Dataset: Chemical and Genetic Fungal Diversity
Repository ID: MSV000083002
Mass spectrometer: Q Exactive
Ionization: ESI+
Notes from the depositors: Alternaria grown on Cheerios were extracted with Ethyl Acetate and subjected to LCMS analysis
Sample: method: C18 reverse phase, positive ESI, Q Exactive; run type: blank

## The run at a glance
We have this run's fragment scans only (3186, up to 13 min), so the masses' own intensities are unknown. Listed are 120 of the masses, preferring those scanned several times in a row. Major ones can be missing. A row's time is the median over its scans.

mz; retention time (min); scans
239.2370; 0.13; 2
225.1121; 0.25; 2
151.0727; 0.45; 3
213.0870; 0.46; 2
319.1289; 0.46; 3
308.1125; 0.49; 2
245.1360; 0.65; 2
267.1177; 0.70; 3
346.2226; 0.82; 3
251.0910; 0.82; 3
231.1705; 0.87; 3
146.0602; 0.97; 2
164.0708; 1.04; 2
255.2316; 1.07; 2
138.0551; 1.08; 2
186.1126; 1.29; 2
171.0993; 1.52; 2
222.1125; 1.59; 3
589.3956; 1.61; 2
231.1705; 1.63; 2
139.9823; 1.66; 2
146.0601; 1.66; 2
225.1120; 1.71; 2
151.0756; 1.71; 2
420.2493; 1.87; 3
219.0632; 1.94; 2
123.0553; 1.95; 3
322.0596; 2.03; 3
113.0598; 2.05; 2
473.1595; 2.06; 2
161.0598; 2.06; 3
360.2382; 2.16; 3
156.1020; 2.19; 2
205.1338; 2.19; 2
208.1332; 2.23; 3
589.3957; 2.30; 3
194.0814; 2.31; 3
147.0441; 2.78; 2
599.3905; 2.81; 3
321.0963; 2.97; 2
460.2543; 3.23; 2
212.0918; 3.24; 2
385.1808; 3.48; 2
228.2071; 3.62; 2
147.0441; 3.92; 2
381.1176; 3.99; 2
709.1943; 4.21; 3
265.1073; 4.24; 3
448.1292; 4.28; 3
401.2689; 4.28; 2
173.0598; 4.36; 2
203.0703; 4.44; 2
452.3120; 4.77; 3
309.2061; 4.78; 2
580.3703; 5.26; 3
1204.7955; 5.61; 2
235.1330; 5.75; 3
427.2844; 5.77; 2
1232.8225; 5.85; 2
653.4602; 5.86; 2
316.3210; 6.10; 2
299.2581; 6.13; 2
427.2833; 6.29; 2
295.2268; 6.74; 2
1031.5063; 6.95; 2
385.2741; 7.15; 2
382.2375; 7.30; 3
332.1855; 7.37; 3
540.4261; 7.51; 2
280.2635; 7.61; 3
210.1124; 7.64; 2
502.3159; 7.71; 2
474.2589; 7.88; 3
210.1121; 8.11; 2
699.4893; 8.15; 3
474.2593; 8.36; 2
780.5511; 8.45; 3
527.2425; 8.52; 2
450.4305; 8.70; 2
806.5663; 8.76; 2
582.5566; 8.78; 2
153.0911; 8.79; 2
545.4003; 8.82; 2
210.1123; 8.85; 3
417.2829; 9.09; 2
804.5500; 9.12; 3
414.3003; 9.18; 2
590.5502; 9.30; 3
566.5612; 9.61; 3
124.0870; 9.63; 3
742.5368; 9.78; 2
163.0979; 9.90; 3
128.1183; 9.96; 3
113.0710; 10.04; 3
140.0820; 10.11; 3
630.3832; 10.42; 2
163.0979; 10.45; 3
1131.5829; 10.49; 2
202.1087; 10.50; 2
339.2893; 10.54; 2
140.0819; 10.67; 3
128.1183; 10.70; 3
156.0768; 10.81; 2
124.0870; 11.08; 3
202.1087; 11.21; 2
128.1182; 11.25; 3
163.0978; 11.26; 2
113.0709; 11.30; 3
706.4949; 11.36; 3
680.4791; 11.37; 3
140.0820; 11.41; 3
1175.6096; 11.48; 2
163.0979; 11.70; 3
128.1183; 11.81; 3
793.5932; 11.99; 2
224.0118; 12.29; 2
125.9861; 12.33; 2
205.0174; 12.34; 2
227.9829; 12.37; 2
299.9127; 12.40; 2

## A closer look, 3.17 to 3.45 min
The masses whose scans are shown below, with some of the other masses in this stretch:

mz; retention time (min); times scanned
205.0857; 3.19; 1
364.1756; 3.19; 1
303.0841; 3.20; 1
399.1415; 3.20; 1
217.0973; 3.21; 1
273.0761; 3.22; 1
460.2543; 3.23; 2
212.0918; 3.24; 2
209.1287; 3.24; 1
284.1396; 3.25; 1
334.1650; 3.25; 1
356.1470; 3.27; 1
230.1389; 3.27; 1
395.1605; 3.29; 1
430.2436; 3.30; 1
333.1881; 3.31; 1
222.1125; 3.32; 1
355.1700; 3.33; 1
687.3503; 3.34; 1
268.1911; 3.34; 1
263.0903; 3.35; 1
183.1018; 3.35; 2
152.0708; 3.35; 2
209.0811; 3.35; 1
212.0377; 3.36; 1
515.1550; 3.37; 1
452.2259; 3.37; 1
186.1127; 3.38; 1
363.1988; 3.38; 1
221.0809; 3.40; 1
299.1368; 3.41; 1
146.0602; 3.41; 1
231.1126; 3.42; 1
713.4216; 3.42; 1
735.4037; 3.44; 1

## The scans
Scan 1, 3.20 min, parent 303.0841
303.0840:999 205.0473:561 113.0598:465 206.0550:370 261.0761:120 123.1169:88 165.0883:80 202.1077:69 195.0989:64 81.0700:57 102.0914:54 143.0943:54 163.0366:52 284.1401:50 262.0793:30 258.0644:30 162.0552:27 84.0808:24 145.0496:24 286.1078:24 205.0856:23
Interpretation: Likely formula C14H16O6 ([M+Na]+, ion C14H16NaO6+). Estimated probability 0.95.
Peak assignments: 303.0840 = C14H16NaO6+ precursor; 261.0761 = C14H13O5+; 206.0550 = C9H11NaO4+•; 205.0856 = C12H13O3+ (loss of C2H3NaO3); 205.0473 = C9H10NaO4+ (loss of C5H6O2); 163.0366 = C7H8NaO3+; 145.0496 = C6H9O4+; 113.0598 = C6H9O2+; 81.0700 = C6H9+

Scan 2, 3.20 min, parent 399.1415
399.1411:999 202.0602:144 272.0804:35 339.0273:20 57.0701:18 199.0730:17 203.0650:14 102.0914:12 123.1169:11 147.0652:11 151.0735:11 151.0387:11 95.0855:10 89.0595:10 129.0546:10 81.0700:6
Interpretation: Likely formula C20H24O7 ([M+Na]+, ion C20H24NaO7+). Estimated probability 0.94.
Candidates for C20H24O7 [M+Na]+, with the chance of each: COc1cc(C(O)C(CO)Oc2ccc(C=CCO)cc2OC)ccc1O, p=0.43; not listed, p=0.57
Peak assignments: 399.1411 = C20H24NaO7+ precursor; 202.0602 = C10H11NaO3+•; 199.0730 = C11H12NaO2+; 151.0735 = C7H12NaO2+; 151.0387 = C8H7O3+; 147.0652 = C6H11O4+; 129.0546 = C6H9O3+; 123.1169 = C9H15+; 95.0855 = C7H11+; 89.0595 = C4H9O2+; 81.0700 = C6H9+; 57.0701 = C4H9+

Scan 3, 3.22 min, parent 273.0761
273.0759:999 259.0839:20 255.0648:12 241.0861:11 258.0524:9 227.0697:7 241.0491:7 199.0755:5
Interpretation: Best ion formula, uncertain: C15H13O5+. Estimated probability 0.74.
Candidates for C15H12O5 [M+H]+, with the chance of each: alternariol monomethyl ether, COc1cc(O)c2c(=O)oc3cc(O)cc(C)c3c2c1, p=0.21; Rubrofusarin, COc1cc(O)c2c(O)c3c(=O)cc(C)oc3cc2c1, p=0.07; not listed, p=0.72
Peak assignments: 273.0759 = C15H13O5+ precursor; 258.0524 = C14H10O5+•; 255.0648 = C15H11O4+ (loss of H2O); 241.0491 = C14H9O4+ (loss of CH4O); 227.0697 = C14H11O3+ (loss of CH2O2); 199.0755 = C13H11O2+ (loss of C2H2O3)

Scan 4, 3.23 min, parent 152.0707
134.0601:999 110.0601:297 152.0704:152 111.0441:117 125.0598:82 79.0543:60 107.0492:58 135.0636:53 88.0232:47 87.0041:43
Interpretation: Likely formula C8H9NO2 ([M+H]+, ion C8H10NO2+). Estimated probability 0.89.
Candidates for C8H9NO2 [M+H]+, with the chance of each: Acetaminophen, CC(=O)Nc1ccc(O)cc1, p=0.27; 2-Acetamidophenol, CC(=O)Nc1ccccc1O, p=0.06; not listed, p=0.67
Peak assignments: 152.0704 = C8H10NO2+ precursor; 134.0601 = C8H8NO+ (loss of H2O); 125.0598 = C7H9O2+ (loss of HCN); 111.0441 = C6H7O2+ (loss of C2H3N); 110.0601 = C6H8NO+ (loss of C2H2O); 107.0492 = C7H7O+ (loss of CH3NO); 79.0543 = C6H7+ (loss of C2H3NO2)

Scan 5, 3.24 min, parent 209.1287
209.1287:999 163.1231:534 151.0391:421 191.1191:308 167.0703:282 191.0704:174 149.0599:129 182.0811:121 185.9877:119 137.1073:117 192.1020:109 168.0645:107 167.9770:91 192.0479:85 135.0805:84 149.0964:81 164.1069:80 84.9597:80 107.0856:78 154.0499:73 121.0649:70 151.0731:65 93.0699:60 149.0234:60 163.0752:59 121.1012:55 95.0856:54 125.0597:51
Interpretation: The ion is C11H17N2O2+. A better scan would help confirm this.

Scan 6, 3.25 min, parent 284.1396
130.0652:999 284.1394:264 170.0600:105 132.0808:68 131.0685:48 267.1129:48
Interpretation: Level 2: cyclo(L-Trp-L-Pro) | C16H17N3O2 | [M+H]+ | O=C1NC(Cc2c[nH]c3ccccc23)C(=O)N2CCCC12. (Organic acids and derivatives / Carboxylic acids and derivatives).
Peak assignments: 284.1394 = C16H18N3O2+ precursor; 170.0600 = C11H8NO+; 132.0808 = C9H10N+ from *Cc1c[nH]c2ccccc12; 130.0652 = C9H8N+ indolylmethyl (quinolinium)

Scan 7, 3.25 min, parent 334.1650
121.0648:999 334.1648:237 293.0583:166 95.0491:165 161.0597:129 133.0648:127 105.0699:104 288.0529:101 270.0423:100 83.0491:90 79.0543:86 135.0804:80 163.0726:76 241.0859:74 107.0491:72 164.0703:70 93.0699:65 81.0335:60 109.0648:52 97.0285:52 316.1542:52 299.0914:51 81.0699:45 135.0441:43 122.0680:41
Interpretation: The ion is C18H24NO5+. Estimated probability 1.00.
Peak assignments: 334.1648 = C18H24NO5+ precursor; 316.1542 = C18H22NO4+ (loss of H2O); 241.0859 = C15H13O3+; 164.0703 = C9H10NO2+; 161.0597 = C10H9O2+; 135.0804 = C9H11O+; 135.0441 = C8H7O2+; 133.0648 = C9H9O+; 121.0648 = C8H9O+; 109.0648 = C7H9O+; 107.0491 = C7H7O+; 105.0699 = C8H9+; 97.0285 = C5H5O2+; 95.0491 = C6H7O+; 93.0699 = C7H9+; 83.0491 = C5H7O+; 81.0699 = C6H9+; 81.0335 = C5H5O+; 79.0543 = C6H7+

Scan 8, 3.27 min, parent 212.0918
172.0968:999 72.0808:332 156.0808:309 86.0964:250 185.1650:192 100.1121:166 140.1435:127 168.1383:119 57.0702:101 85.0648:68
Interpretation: Best ion formula, uncertain: C10H14NO4+. Estimated probability 0.80.
Peak assignments: 85.0648 = C5H9O+; 72.0808 = C4H10N+; 57.0702 = C4H9+

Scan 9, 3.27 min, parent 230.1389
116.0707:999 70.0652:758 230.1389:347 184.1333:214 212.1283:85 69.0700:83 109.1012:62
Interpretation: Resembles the [M+H]+ spectrum of 3-hydroxydecanoyl proline (CCCCCCCC(O)CC(=O)N1CCCC1C(=O)O, m/z 286.2013); the precursor differs by -C4H8. So [M+H]+ of C11H19NO4. Suggests C4H8 fewer (shorter chain). Treat the relationship as a lead only.
Peak assignments: 230.1389 = C11H20NO4+ precursor; 212.1283 = C11H18NO3+ (loss of H2O); 184.1333 = C10H18NO2+ (loss of CH2O2); 116.0707 = C5H10NO2+; 70.0652 = C4H8N+; 69.0700 = C5H9+

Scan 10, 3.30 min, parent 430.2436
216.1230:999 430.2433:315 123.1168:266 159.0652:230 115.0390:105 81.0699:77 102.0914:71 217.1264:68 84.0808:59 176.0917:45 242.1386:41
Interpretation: The ion is C21H36NO8+. Estimated probability 0.99. Class: Carboxylic acids and derivatives.
Peak assignments: 430.2433 = C21H36NO8+ precursor; 242.1386 = C12H20NO4+; 216.1230 = C10H18NO4+; 176.0917 = C7H14NO4+; 159.0652 = C7H11O4+; 123.1168 = C9H15+; 115.0390 = C5H7O3+; 102.0914 = C5H12NO+; 84.0808 = C5H10N+; 81.0699 = C6H9+

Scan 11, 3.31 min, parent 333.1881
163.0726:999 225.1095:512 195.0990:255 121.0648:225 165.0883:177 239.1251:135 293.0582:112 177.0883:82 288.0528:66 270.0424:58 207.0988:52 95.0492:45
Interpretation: Likely formula C12H24N6O5 ([M+H]+, ion C12H25N6O5+). Estimated probability 0.96.
Candidates for C12H24N6O5 [M+H]+, with the chance of each: COCN(COC)c1nc(NCO)nc(N(COC)COC)n1, p=0.47; COCNc1nc(N(CO)COC)nc(N(COC)COC)n1, p=0.30; not listed, p=0.23
Peak assignments: 239.1251 = C9H15N6O2+; 177.0883 = C7H9N6+; 165.0883 = C6H9N6+; 163.0726 = C6H7N6+; 121.0648 = C8H9O+; 95.0492 = C6H7O+

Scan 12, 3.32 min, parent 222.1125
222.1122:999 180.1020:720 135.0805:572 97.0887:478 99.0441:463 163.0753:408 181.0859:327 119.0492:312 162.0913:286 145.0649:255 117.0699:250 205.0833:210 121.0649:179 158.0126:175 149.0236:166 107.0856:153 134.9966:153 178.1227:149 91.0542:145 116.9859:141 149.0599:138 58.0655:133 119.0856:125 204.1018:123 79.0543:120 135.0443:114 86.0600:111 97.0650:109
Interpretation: The ion is C12H16NO3+. Estimated probability 0.98.
Peak assignments: 222.1122 = C12H16NO3+ precursor; 204.1018 = C12H14NO2+ (loss of H2O); 181.0859 = C10H13O3+ (loss of C2H3N); 180.1020 = C10H14NO2+ (loss of C2H2O); 178.1227 = C11H16NO+ (loss of CO2); 163.0753 = C10H11O2+ (loss of C2H5NO); 162.0913 = C10H12NO+ (loss of C2H4O2); 149.0599 = C9H9O2+ (loss of C3H7NO); 149.0236 = C8H5O3+ (loss of C4H11N); 145.0649 = C10H9O+ (loss of C2H7NO2); 135.0805 = C9H11O+ (loss of C3H5NO2); 135.0443 = C8H7O2+ (loss of C4H9NO); 121.0649 = C8H9O+; 119.0856 = C9H11+; 119.0492 = C8H7O+; 117.0699 = C9H9+; 107.0856 = C8H11+; 99.0441 = C5H7O2+; 97.0650 = C6H9O+; 91.0542 = C7H7+; 86.0600 = C4H8NO+; 79.0543 = C6H7+; 58.0655 = C3H8N+

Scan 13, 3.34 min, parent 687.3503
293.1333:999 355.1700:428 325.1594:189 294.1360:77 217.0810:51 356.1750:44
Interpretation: Comes out with scan 11, and together they fit one molecule, C12H24N6O5, as [M+H]+ there and [2M+Na]+ here. So this ion is probably C24H48N12NaO10+.

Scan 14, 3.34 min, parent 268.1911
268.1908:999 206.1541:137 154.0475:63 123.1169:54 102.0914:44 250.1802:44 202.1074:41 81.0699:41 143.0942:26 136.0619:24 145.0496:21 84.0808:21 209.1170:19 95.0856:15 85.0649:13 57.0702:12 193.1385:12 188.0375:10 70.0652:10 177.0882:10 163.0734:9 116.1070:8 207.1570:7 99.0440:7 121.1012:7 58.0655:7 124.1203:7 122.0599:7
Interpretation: The ion is C15H26NO3+. Estimated probability 0.96.
Peak assignments: 268.1908 = C15H26NO3+ precursor; 250.1802 = C15H24NO2+ (loss of H2O); 209.1170 = C12H17O3+ (loss of C3H9N); 206.1541 = C13H20NO+ (loss of C2H6O2); 123.1169 = C9H15+; 122.0599 = C7H8NO+; 121.1012 = C9H13+; 116.1070 = C6H14NO+; 102.0914 = C5H12NO+; 99.0440 = C5H7O2+; 95.0856 = C7H11+; 85.0649 = C5H9O+; 84.0808 = C5H10N+; 81.0699 = C6H9+; 70.0652 = C4H8N+; 58.0655 = C3H8N+; 57.0702 = C4H9+

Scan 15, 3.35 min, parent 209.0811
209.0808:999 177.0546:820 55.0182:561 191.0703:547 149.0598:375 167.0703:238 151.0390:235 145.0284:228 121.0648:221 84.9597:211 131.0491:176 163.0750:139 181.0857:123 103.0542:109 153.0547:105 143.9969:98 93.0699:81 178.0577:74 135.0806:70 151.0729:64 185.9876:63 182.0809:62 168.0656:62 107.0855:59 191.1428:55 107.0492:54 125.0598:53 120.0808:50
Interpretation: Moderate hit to Sinapaldehyde, COc1cc(C=CC=O)cc(OC)c1O; C11H12O4 as [M+H]+. The formula is firmer than the structure. Compound class: Benzenoids > Phenols.
Peak assignments: 209.0808 = C11H13O4+ precursor; 191.0703 = C11H11O3+ (loss of H2O); 177.0546 = C10H9O3+ (loss of CH4O); 153.0547 = C8H9O3+ (loss of C3H4O); 149.0598 = C9H9O2+ (loss of C2H4O2); 145.0284 = C9H5O2+; 131.0491 = C9H7O+ (loss of C2H6O3); 121.0648 = C8H9O+ (loss of C3H4O3); 107.0492 = C7H7O+; 103.0542 = C8H7+; 93.0699 = C7H9+; 55.0182 = C3H3O+

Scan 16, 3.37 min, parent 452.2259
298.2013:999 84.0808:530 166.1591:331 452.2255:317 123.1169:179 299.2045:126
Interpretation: [M+Na]+ of C21H35NO8; best candidate, uncertain: COC(=O)CCC(=O)OCCN1C(C)(C)CC(OC(=O)CCC(=O)OC)CC1(C)C. Estimated probability 0.52.
Candidates for C21H35NO8 [M+Na]+, with the chance of each: COC(=O)CCC(=O)OCCN1C(C)(C)CC(OC(=O)CCC(=O)OC)CC1(C)C, p=0.52; not listed, p=0.48
Peak assignments: 452.2255 = C21H35NNaO8+ precursor; 298.2013 = C16H28NO4+; 166.1591 = C11H20N+; 123.1169 = C9H15+; 84.0808 = C5H10N+

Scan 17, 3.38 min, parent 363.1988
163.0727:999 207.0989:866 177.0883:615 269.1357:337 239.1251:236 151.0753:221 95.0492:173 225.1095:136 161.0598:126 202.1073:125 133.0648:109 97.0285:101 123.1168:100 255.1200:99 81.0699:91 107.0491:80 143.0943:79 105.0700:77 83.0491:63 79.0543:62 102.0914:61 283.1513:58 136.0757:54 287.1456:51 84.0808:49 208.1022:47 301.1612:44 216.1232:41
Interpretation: Likely formula C13H26N6O6 ([M+H]+, ion C13H27N6O6+). Estimated probability 0.89. Class: Organonitrogen compounds.
Candidates for C13H26N6O6 [M+H]+, with the chance of each: COCN(CO)c1nc(N(CO)COC)nc(N(COC)COC)n1, p=0.46; COCN(COC)c1nc(N(CO)CO)nc(N(COC)COC)n1, p=0.23; not listed, p=0.31
Peak assignments: 301.1612 = C11H21N6O4+ (loss of C2H6O2); 287.1456 = C10H19N6O4+ (loss of C3H8O2); 283.1513 = C11H19N6O3+; 269.1357 = C10H17N6O3+; 216.1232 = C10H18NO4+; 202.1073 = C9H16NO4+; 177.0883 = C7H9N6+; 163.0727 = C6H7N6+; 151.0753 = C9H11O2+; 136.0757 = C8H10NO+; 133.0648 = C9H9O+; 123.1168 = C9H15+; 107.0491 = C7H7O+; 105.0700 = C8H9+; 102.0914 = C5H12NO+; 97.0285 = C5H5O2+; 95.0492 = C6H7O+; 84.0808 = C5H10N+; 83.0491 = C5H7O+; 81.0699 = C6H9+; 79.0543 = C6H7+

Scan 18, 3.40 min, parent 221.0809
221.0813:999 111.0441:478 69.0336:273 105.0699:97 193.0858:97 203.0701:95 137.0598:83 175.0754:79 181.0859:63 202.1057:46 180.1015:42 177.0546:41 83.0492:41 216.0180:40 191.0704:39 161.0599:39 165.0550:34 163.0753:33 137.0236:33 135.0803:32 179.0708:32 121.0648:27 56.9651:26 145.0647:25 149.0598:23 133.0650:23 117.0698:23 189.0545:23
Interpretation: The ion is C12H13O4+. Estimated probability 0.99.
Peak assignments: 221.0813 = C12H13O4+ precursor; 203.0701 = C12H11O3+ (loss of H2O); 193.0858 = C11H13O3+ (loss of CO); 191.0704 = C11H11O3+ (loss of CH2O); 189.0545 = C11H9O3+ (loss of CH4O); 179.0708 = C10H11O3+ (loss of C2H2O); 177.0546 = C10H9O3+ (loss of C2H4O); 175.0754 = C11H11O2+ (loss of CH2O2); 165.0550 = C9H9O3+ (loss of C3H4O); 163.0753 = C10H11O2+ (loss of C2H2O2); 161.0599 = C10H9O2+ (loss of C2H4O2); 149.0598 = C9H9O2+ (loss of C3H4O2); 145.0647 = C10H9O+ (loss of C2H4O3); 137.0598 = C8H9O2+ (loss of C4H4O2); 137.0236 = C7H5O3+ (loss of C5H8O); 135.0803 = C9H11O+ (loss of C3H2O3); 133.0650 = C9H9O+ (loss of C3H4O3); 121.0648 = C8H9O+; 117.0698 = C9H9+; 111.0441 = C6H7O2+; 105.0699 = C8H9+; 83.0492 = C5H7O+; 69.0336 = C4H5O+

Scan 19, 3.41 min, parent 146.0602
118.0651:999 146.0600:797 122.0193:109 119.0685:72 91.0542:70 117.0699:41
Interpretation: The ion is C9H8NO+. Estimated probability 1.00. Class: Indoles and derivatives.
Peak assignments: 146.0600 = C9H8NO+ precursor; 118.0651 = C8H8N+ (loss of CO); 91.0542 = C7H7+ (loss of C2HNO)

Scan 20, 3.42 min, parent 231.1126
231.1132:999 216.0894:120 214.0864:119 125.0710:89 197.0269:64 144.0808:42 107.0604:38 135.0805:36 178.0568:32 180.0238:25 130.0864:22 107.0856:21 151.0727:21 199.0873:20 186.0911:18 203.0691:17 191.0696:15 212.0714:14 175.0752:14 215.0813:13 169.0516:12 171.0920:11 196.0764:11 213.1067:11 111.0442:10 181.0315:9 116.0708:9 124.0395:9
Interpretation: Likely formula C13H14N2O2 ([M+H]+, ion C13H15N2O2+). Estimated probability 0.82.
Peak assignments: 231.1132 = C13H15N2O2+ precursor; 216.0894 = C12H12N2O2+•; 215.0813 = C12H11N2O2+ (loss of CH4); 214.0864 = C13H12NO2+ (loss of NH3); 199.0873 = C12H11N2O+ (loss of CH4O); 196.0764 = C13H10NO+ (loss of H2O + NH3); 186.0911 = C12H12NO+ (loss of CH3NO); 175.0752 = C11H11O2+ (loss of C2H4N2); 171.0920 = C11H11N2+ (loss of C2H4O2); 144.0808 = C10H10N+ (loss of C3H5NO2); 135.0805 = C9H11O+ (loss of C4H4N2O); 125.0710 = C6H9N2O+; 124.0395 = C6H6NO2+; 116.0708 = C5H10NO2+; 111.0442 = C6H7O2+; 107.0856 = C8H11+; 107.0604 = C6H7N2+

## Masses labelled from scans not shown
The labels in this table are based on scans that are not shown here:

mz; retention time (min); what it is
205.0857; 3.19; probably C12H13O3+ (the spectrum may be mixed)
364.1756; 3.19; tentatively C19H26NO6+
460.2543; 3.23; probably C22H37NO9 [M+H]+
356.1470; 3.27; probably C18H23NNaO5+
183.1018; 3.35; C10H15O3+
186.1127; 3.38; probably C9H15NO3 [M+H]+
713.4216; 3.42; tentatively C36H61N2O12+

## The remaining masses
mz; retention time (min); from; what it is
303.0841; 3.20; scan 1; probably C14H16O6 [M+Na]+
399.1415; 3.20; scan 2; probably C20H24O7 [M+Na]+
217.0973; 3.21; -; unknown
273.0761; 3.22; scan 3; tentatively C15H13O5+
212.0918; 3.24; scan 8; tentatively C10H14NO4+
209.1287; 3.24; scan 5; probably C11H17N2O2+
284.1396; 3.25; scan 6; putatively cyclo(L-Trp-L-Pro), C16H17N3O2 [M+H]+
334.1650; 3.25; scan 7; C18H24NO5+
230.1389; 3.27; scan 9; probably C11H19NO4 [M+H]+
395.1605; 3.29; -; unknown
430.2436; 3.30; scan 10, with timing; probably [M+H]+ of the molecule that gives 452.2259 (C21H35NO8), usually a lab contaminant
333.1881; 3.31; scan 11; probably C12H24N6O5 [M+H]+
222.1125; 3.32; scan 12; C12H16NO3+
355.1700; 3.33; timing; probably [M+Na]+ of the molecule that gives 333.1881 (C12H24N6O5)
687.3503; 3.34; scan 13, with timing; probably [2M+Na]+ of the molecule that gives 333.1881 (C12H24N6O5)
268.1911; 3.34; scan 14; C15H26NO3+
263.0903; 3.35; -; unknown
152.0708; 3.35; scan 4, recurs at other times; probably C8H9NO2 [M+H]+ (perhaps background, or a peak's tail)
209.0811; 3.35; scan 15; tentatively Sinapaldehyde or an isomer, C11H12O4 [M+H]+
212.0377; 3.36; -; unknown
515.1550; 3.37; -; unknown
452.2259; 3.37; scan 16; tentatively COC(=O)CCC(=O)OCCN1C(C)(C)CC(OC(=O)CCC(=O)OC)CC1(C)C, C21H35NO8 [M+Na]+, usually a lab contaminant
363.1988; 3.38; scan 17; probably C13H26N6O6 [M+H]+
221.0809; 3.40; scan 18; C12H13O4+
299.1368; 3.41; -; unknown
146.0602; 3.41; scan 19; C9H8NO+
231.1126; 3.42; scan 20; probably C13H14N2O2 [M+H]+
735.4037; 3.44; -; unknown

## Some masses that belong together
- At 3.31 min, 3 masses probably come from one molecule, C12H24N6O5: 333.1881 [M+H]+, 355.1700 [M+Na]+ and 687.3503 [2M+Na]+.
- At 3.37 min, 2 masses probably come from one molecule, tentatively COC(=O)CCC(=O)OCCN1C(C)(C)CC(OC(=O)CCC(=O)OC)CC1(C)C (C21H35NO8), usually a lab contaminant: 452.2259 [M+Na]+ and 430.2436 [M+H]+.